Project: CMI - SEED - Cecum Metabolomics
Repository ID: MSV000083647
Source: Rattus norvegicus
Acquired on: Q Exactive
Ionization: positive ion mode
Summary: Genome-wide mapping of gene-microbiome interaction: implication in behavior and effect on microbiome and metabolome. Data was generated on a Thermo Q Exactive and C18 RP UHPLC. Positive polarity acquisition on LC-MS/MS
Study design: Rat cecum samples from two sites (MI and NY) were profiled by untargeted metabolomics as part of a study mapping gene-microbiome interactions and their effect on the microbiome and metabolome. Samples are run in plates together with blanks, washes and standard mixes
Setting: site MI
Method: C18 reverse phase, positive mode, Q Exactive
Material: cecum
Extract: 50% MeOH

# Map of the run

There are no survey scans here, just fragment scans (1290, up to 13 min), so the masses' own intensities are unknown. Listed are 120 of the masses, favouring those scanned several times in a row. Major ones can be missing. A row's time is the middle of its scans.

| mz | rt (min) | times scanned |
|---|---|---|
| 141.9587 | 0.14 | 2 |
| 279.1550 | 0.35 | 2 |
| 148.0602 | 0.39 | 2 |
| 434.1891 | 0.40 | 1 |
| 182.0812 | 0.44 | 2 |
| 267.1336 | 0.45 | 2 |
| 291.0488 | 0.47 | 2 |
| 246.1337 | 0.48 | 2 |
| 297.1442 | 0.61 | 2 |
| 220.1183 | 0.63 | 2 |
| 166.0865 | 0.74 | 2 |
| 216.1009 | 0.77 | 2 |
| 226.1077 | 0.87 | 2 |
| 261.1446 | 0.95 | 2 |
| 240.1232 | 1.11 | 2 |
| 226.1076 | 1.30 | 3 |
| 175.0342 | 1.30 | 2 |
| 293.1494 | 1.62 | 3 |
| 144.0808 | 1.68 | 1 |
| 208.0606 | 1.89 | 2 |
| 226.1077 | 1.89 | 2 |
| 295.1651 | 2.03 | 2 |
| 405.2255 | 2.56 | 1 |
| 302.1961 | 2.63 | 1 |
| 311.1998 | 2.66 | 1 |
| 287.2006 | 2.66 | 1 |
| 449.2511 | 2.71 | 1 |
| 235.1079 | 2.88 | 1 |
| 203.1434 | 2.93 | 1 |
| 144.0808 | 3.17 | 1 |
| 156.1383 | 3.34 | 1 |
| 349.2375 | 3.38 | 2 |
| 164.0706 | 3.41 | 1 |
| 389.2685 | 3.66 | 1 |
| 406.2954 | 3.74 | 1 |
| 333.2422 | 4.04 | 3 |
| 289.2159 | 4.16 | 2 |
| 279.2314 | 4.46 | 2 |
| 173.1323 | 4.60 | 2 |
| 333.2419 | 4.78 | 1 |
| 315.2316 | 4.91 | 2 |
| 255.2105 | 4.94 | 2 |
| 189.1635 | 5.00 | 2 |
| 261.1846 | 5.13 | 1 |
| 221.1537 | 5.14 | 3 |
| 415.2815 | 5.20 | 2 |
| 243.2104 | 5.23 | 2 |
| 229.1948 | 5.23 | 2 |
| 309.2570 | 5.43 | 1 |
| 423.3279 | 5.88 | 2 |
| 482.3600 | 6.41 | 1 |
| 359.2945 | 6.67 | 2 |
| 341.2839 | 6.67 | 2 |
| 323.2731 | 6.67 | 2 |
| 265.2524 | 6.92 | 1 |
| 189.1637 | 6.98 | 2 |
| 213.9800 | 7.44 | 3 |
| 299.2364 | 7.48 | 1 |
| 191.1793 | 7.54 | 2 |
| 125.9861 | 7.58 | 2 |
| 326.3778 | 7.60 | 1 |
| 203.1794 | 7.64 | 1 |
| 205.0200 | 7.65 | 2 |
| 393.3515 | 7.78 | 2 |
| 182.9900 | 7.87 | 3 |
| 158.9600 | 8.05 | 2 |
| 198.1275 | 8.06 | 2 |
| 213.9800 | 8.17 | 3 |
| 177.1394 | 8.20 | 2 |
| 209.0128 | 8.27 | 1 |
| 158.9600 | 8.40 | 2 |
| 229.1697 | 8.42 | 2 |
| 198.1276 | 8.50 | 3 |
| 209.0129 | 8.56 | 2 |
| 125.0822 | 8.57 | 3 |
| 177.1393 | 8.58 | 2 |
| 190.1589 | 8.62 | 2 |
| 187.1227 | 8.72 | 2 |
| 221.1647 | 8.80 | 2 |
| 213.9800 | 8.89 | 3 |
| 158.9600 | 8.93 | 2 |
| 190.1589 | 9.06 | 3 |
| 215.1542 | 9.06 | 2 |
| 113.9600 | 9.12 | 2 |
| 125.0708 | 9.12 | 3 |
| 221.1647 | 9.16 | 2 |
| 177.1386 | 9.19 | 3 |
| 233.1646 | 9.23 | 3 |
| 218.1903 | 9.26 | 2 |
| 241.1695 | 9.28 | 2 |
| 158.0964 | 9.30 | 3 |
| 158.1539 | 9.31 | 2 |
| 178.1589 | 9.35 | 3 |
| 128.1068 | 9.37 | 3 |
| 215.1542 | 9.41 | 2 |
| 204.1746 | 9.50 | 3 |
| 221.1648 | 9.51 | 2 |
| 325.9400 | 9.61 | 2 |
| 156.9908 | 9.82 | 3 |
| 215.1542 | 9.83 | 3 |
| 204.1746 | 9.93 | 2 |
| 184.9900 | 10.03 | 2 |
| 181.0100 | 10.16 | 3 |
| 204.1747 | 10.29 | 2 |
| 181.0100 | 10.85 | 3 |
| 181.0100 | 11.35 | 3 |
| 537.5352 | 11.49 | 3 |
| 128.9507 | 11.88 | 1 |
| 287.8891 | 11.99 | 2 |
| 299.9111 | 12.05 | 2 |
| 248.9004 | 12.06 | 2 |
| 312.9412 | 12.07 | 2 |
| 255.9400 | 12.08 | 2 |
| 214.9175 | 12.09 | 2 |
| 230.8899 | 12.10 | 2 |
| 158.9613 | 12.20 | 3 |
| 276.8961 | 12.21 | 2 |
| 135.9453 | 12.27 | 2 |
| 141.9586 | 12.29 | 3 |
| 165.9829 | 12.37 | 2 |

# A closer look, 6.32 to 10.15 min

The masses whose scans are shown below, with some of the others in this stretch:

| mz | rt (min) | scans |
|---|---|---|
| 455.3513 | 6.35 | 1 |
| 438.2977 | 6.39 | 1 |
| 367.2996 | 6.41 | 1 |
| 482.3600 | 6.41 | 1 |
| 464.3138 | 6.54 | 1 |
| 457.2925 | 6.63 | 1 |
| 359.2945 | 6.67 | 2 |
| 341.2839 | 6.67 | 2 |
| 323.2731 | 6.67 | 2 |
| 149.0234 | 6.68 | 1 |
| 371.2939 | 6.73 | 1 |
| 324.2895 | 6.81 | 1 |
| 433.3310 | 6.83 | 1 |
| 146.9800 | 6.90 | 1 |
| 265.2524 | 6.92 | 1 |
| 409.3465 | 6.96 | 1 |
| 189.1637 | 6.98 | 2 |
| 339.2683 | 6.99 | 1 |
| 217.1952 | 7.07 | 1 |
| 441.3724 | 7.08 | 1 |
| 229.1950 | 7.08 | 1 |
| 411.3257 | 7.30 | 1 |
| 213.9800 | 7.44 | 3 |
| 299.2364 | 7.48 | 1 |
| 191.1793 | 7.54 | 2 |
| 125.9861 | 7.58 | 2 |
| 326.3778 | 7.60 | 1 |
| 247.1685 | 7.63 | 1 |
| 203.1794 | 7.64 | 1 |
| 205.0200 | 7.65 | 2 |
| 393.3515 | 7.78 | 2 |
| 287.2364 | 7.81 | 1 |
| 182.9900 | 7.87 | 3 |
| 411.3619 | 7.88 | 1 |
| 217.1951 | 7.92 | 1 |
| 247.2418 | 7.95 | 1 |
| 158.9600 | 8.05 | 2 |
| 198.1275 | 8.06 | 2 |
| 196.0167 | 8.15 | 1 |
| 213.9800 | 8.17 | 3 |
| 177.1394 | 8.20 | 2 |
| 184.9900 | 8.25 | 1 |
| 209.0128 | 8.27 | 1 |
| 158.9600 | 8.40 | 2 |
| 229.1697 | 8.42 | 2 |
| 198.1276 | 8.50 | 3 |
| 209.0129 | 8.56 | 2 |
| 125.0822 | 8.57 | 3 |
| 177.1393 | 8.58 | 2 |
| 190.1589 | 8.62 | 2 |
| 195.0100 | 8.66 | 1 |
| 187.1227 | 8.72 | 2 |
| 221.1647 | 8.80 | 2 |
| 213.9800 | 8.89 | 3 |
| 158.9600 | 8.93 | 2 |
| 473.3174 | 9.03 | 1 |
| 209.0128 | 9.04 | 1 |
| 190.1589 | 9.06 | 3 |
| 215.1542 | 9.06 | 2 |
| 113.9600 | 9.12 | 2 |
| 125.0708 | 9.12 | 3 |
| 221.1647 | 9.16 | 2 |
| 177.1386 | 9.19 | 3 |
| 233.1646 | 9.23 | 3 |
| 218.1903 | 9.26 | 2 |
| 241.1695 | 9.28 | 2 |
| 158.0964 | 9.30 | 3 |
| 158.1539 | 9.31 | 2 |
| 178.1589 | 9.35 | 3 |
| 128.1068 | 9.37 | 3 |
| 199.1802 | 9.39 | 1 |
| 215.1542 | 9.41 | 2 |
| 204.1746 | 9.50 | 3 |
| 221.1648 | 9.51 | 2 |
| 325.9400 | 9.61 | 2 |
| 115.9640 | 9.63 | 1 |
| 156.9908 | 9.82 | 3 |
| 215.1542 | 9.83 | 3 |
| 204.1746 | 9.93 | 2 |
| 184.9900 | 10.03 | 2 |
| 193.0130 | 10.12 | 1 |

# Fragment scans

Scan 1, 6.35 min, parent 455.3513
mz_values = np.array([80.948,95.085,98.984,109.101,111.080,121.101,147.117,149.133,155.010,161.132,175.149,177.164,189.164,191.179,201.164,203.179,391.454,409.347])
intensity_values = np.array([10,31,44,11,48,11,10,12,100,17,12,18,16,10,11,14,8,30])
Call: Losses from the precursor: CH2O2 to 409.347. Assigned product ions: 111.080 C7H11O+, 95.085 C7H11+. Ion formula C30H47O3+; adduct and structure open.

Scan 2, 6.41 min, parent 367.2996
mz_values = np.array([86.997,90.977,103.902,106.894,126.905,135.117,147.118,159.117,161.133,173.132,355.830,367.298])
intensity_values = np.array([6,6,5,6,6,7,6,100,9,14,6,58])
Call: Fragments: 173.132 C13H17+, 161.133 C12H17+, 159.117 C12H15+, 147.118 C11H15+, 135.117 C10H15+. Tentative composition C26H39O+.
Ranked candidates for C26H38O [M+H]+:
Cc1ccc(C2CCC3C4CCC5CC(O)CCC5(C)C4CCC23C)cc1, p=0.19
Cc1cccc(C2CCC3C4CCC5CC(O)CCC5(C)C4CCC23C)c1, p=0.07
none of these, p=0.74

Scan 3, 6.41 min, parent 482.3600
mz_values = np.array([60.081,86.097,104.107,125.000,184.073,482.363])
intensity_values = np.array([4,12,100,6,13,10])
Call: Characteristic ions: 184.073 phosphocholine head group, 104.107 choline. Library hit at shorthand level: LPC O-16:0 | C24H52NO6P | [M+H]+.

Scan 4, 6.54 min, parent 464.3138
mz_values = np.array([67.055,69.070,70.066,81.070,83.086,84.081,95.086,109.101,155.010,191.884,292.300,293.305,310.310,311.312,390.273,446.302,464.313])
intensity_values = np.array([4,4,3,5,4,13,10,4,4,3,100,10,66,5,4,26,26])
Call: Fragments: 310.310 C20H40NO+, 292.300 C20H38N+. Likely formula C23H46NO6P ([M+H]+, ion C23H47NO6P+). Likely class: Glycerophospholipids.
Ranked candidates for C23H46NO6P [M+H]+:
CCCCCC=CCC=CCCCCCCCCNCCOP(=O)(O)OCC(O)CO (in silico), p=0.13
none of these, p=0.87

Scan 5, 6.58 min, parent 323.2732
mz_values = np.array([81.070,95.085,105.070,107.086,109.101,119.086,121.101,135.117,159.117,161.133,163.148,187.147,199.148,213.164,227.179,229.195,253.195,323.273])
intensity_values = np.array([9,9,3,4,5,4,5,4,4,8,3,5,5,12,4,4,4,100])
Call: Peaks explained: 213.164 C16H21+, 81.070 C6H9+. Ion formula C24H35+; adduct and structure open.

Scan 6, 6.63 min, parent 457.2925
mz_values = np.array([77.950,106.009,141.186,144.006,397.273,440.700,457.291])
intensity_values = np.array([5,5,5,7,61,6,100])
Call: Losses from the precursor: C2H4O2 to 397.273. Tentative composition C26H42NaO5+.
Ranked candidates for C26H42O5 [M+Na]+:
CC(=O)OC1CC2C3(C)CCC(OC(C)=O)C(C)(C)C3CCC2(C)C2(C)CCC(O)C12, p=0.11
none of these, p=0.89

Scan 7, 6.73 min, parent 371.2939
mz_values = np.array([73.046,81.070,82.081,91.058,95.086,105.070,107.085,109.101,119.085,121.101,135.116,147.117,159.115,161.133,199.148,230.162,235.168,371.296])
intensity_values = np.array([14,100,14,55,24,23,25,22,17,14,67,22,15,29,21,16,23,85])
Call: Fragment formulas: 161.133 C12H17+, 135.116 C10H15+, 81.070 C6H9+. Ion formula C25H39O2+; adduct and structure open. Likely class: Steroids and steroid derivatives.

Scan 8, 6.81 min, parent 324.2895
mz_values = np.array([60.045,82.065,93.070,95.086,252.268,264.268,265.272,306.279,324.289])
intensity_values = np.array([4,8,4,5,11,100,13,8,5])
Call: [M+H-H2O]+ of Cer 18:1;O2/2:0, C20H39NO3; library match, given at the level the spectrum supports. Double-bond positions are not determined.

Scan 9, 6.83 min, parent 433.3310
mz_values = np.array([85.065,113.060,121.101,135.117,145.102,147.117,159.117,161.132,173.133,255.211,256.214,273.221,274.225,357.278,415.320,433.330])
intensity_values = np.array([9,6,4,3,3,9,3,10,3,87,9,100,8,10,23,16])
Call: Assigned product ions: 415.320 C27H43O3+, 357.278 C24H37O2+, 273.221 C19H29O+, 255.211 C19H27+, 161.132 C12H17+, 85.065 C5H9O+. Ion formula C27H45O4+; adduct and structure open.

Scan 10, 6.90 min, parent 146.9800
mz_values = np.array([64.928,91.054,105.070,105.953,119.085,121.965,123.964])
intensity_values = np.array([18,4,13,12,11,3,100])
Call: Unassigned.

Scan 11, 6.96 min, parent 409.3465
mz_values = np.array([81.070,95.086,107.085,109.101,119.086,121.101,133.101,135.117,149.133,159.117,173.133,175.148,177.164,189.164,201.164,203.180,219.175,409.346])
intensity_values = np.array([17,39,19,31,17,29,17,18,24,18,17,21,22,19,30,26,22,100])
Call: Peaks explained: 203.180 C15H23+, 201.164 C15H21+, 149.133 C11H17+, 121.101 C9H13+, 109.101 C8H13+, 95.086 C7H11+. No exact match. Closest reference: 3-Hydroxy-11-ursen-28,13-olide, CC1CCC23CCC4(C)C5(C)CCC6C(C)(C)C(O)CCC6(C)C5C=CC4(OC2=O)C3C1C ([M+H-H2O]+ 437.3414), shifted by -27.9949 (-CO). That gives C29H45O+. The scaffold is a hypothesis.

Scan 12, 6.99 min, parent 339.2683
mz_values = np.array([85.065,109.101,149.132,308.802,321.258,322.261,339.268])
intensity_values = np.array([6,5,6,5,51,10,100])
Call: Peaks explained: 321.258 C24H33+, 149.132 C11H17+, 109.101 C8H13+, 85.065 C5H9O+. Tentative composition C24H35O+.

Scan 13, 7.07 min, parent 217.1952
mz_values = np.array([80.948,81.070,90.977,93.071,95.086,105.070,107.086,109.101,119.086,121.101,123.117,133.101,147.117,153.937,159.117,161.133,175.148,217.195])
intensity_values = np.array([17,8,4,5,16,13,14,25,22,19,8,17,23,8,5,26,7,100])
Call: Assigned ions: 161.133 C12H17+, 147.117 C11H15+, 109.101 C8H13+. Ion formula C16H25+; adduct and structure open.

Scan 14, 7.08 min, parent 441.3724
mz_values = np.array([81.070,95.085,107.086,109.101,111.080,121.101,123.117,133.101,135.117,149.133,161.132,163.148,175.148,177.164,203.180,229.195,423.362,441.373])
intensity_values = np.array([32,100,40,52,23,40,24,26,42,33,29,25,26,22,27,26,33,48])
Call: Assigned ions: 109.101 C8H13+, 95.085 C7H11+. Likely formula C30H48O2 ([M+H]+, ion C30H49O2+).
Ranked candidates:
Soyaspongenol C, CC1(C)C=CC2(C)CCC3(C)C(=CCC4C5(C)CCC(O)C(C)(CO)C5CCC43C)C2C1 as [M+H]+, p=0.29
soyasapogenol B, CC1(C)CC(O)C2(C)CCC3(C)C(=CCC4C5(C)CCC(O)C(C)(CO)C5CCC43C)C2C1 as [M+H-H2O]+, p=0.08
CC1C(=O)CCC2C1(C)CCC1C2(C)CCC2(C)C3CC(C)(CO)CCC3(CO)CCC12C as [M+H-H2O]+, p=0.03
none of these, p=0.60

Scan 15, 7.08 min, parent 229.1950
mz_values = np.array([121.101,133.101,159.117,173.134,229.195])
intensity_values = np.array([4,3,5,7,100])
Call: Losses from the precursor: C4H8 to 173.134. Peaks explained: 159.117 C12H15+, 133.101 C10H13+, 121.101 C9H13+. Ion formula C17H25+; adduct and structure open.

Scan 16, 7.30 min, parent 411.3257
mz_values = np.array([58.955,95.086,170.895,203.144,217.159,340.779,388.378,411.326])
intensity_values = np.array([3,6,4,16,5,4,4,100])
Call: Fragments: 203.144 C14H19O+, 95.086 C7H11+. Ion formula C28H43O2+; adduct and structure open.

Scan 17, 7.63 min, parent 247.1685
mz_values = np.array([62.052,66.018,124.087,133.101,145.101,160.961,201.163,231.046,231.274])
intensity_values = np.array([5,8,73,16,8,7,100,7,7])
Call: Losses from the precursor: CH2O2 to 201.163. Assigned ions: 201.163 C15H21+, 133.101 C10H13+. Tentative composition C16H23O2+.

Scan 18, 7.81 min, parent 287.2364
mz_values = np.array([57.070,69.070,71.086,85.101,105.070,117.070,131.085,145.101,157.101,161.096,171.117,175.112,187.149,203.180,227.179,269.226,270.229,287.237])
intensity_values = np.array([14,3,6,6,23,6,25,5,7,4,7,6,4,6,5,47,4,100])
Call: Fragment formulas: 269.226 C20H29+, 131.085 C10H11+. Ion formula C20H31O+; adduct and structure open.

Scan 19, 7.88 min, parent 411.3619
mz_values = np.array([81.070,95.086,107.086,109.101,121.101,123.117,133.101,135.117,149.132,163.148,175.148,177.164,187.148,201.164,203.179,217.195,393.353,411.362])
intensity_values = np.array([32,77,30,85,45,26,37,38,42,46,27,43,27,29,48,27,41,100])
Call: Peaks explained: 203.179 C15H23+, 163.148 C12H19+, 109.101 C8H13+, 95.086 C7H11+. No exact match. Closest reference: lanosterol, CC(C)=CCCC(C)C1CCC2(C)C3=C(CCC12C)C1(C)CCC(O)C(C)(C)C1CC3 ([M+H]+ 427.3934), shifted by -16.0313 (-CH4). Likely C29H46O, observed as [M+H]+. The scaffold is a hypothesis.

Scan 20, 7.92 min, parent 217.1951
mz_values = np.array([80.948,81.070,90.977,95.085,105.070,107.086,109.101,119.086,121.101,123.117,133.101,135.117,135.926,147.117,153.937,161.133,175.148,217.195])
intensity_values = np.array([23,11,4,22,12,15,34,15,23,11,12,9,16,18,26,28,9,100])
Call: Assigned ions: 161.133 C12H17+, 109.101 C8H13+. Ion formula C16H25+; adduct and structure open.

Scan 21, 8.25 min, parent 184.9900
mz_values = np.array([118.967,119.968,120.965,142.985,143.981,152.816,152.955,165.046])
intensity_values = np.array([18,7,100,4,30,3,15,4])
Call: Likely inorganic or metal-containing ion.

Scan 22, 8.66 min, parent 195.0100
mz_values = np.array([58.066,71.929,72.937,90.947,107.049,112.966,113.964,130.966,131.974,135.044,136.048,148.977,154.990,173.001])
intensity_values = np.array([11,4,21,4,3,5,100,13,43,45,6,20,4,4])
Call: Likely inorganic or metal-containing ion.

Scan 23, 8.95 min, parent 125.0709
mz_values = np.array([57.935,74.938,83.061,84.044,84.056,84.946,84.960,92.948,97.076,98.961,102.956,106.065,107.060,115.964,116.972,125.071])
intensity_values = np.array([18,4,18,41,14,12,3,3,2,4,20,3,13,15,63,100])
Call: Losses from the precursor: H2O to 107.060, C2H2O to 83.061. Assigned product ions: 107.060 C6H7N2+, 84.044 C4H6NO+, 83.061 C4H7N2+. Ion formula C6H9N2O+; adduct and structure open.

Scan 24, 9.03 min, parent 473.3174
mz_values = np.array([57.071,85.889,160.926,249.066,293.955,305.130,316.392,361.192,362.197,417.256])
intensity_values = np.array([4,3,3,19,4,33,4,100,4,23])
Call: Peaks explained: 417.256 C25H38O3P+, 361.192 C21H30O3P+, 305.130 C17H22O3P+. Likely formula C29H45O3P ([M+H]+, ion C29H46O3P+).
Ranked candidates for C29H45O3P [M+H]+:
CC(C)(C)c1ccc(OP(C)(=O)Oc2ccc(C(C)(C)C)cc2C(C)(C)C)c(C(C)(C)C)c1, p=0.25
bis(2,4-ditert-butylphenyl) methyl phosphite, COP(Oc1ccc(C(C)(C)C)cc1C(C)(C)C)Oc1ccc(C(C)(C)C)cc1C(C)(C)C, p=0.14
Cc1cc(C(C)(C)C)c(OP(O)Oc2ccc(C(C)(C)C)cc2C(C)(C)C)c(C(C)(C)C)c1, p=0.11
none of these, p=0.50

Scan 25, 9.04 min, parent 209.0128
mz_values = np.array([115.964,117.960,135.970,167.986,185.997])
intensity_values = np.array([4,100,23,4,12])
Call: Likely inorganic or metal-containing ion.

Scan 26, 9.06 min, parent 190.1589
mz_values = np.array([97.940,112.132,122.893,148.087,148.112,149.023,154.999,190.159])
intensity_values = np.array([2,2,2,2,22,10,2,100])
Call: Ion formula C13H20N+; adduct and structure open.
Ranked candidates for C13H19N [M+H]+:
3,3-dimethyl-6-propan-2-yl-1,2-dihydroindole, CC(C)c1ccc2c(c1)NCC2(C)C, p=0.04
2-methyl-8-propan-2-yl-1,2,3,4-tetrahydroquinoline, CC1CCc2cccc(C(C)C)c2N1, p=0.04
3,3-dimethyl-7-propan-2-yl-1,2-dihydroindole, CC(C)c1cccc2c1NCC2(C)C, p=0.04
none of these, p=0.88

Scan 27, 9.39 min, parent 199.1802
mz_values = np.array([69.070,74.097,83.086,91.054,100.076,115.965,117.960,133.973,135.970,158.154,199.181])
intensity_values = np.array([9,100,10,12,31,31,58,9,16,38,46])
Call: Fragments: 158.154 C9H20NO+, 100.076 C5H10NO+, 91.054 C7H7+, 83.086 C6H11+, 74.097 C4H12N+, 69.070 C5H9+. Ion formula C11H23N2O+; adduct and structure open.

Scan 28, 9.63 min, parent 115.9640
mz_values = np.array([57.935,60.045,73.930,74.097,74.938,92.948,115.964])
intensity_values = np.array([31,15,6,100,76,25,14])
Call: Likely inorganic or metal-containing ion.

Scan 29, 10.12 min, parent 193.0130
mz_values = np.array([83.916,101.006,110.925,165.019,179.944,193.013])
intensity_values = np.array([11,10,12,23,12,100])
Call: Losses from the precursor: CO to 165.019. Likely formula C9H4O5 ([M+H]+, ion C9H5O5+).

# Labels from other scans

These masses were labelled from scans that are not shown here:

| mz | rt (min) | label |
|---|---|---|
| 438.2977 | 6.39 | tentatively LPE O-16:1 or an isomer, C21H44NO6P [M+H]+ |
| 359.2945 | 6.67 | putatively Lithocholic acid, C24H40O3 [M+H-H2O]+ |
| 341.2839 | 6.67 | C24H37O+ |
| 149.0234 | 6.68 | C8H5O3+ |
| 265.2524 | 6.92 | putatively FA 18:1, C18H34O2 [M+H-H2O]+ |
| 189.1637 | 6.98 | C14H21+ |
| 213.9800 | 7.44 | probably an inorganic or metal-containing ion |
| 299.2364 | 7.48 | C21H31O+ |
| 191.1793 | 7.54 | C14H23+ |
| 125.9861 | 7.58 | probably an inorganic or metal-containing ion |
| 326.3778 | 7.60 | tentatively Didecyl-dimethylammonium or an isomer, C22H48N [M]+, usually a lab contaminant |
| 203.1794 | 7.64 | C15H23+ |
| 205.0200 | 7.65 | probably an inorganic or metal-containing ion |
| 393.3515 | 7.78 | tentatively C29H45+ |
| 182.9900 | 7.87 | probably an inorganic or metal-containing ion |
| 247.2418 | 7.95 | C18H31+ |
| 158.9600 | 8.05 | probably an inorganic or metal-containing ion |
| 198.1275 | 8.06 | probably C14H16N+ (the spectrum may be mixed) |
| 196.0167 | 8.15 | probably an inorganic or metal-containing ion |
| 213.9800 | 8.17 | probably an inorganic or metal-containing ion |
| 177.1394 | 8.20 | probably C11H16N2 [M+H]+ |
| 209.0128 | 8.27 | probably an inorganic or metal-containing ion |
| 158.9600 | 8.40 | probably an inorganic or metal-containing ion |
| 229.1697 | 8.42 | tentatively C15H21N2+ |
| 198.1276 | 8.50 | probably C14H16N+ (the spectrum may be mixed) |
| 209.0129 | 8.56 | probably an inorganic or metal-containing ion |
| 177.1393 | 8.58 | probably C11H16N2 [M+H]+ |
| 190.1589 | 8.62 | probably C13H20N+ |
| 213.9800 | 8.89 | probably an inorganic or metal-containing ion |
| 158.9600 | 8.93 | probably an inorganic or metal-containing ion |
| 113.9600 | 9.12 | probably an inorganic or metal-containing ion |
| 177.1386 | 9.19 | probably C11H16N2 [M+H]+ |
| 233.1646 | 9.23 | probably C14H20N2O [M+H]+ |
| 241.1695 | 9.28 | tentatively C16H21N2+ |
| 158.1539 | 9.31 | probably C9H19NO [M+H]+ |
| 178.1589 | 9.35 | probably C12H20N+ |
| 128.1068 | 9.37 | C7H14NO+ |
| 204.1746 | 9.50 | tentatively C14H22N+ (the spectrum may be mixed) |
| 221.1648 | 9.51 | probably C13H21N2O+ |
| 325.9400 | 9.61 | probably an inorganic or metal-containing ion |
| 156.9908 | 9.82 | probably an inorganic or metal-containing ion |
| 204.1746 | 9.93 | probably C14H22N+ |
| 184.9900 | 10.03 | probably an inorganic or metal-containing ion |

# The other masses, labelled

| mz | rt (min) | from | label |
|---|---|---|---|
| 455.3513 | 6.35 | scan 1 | C30H47O3+ |
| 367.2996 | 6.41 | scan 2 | tentatively C26H39O+ |
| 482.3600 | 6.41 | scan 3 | putatively LPC O-16:0, C24H52NO6P [M+H]+ |
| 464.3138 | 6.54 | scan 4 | probably C23H46NO6P [M+H]+ |
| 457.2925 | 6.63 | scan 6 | tentatively C26H42NaO5+ |
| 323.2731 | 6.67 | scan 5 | C24H35+ |
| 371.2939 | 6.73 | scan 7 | C25H39O2+ |
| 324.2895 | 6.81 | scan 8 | putatively Cer 18:1;O2/2:0, C20H39NO3 [M+H-H2O]+ |
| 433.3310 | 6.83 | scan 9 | C27H45O4+ |
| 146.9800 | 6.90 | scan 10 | not assigned |
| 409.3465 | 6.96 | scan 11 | C29H45O+ |
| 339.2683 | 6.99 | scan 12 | tentatively C24H35O+ |
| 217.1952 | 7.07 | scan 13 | C16H25+ |
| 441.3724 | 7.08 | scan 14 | probably C30H48O2 [M+H]+ |
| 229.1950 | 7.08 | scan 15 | C17H25+ |
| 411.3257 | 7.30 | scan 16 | C28H43O2+ |
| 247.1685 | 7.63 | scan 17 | tentatively C16H23O2+ |
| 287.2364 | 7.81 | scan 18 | C20H31O+ |
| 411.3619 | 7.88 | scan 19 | probably C29H46O [M+H]+ |
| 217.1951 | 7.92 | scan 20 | C16H25+ |
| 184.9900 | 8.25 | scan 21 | probably an inorganic or metal-containing ion |
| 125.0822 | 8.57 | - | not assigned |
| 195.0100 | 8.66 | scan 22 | probably an inorganic or metal-containing ion |
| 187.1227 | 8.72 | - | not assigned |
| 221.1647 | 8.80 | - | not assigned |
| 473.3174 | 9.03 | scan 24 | probably C29H45O3P [M+H]+ |
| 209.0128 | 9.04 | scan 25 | probably an inorganic or metal-containing ion |
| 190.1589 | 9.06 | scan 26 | C13H20N+ |
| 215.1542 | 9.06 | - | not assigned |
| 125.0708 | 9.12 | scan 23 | probably C6H9N2O+ |
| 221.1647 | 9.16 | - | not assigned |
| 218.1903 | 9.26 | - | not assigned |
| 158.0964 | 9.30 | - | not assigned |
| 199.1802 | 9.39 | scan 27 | C11H23N2O+ |
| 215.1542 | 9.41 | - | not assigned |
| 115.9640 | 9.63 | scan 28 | probably an inorganic or metal-containing ion |
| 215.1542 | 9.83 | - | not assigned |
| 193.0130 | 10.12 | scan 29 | probably C9H4O5 [M+H]+ |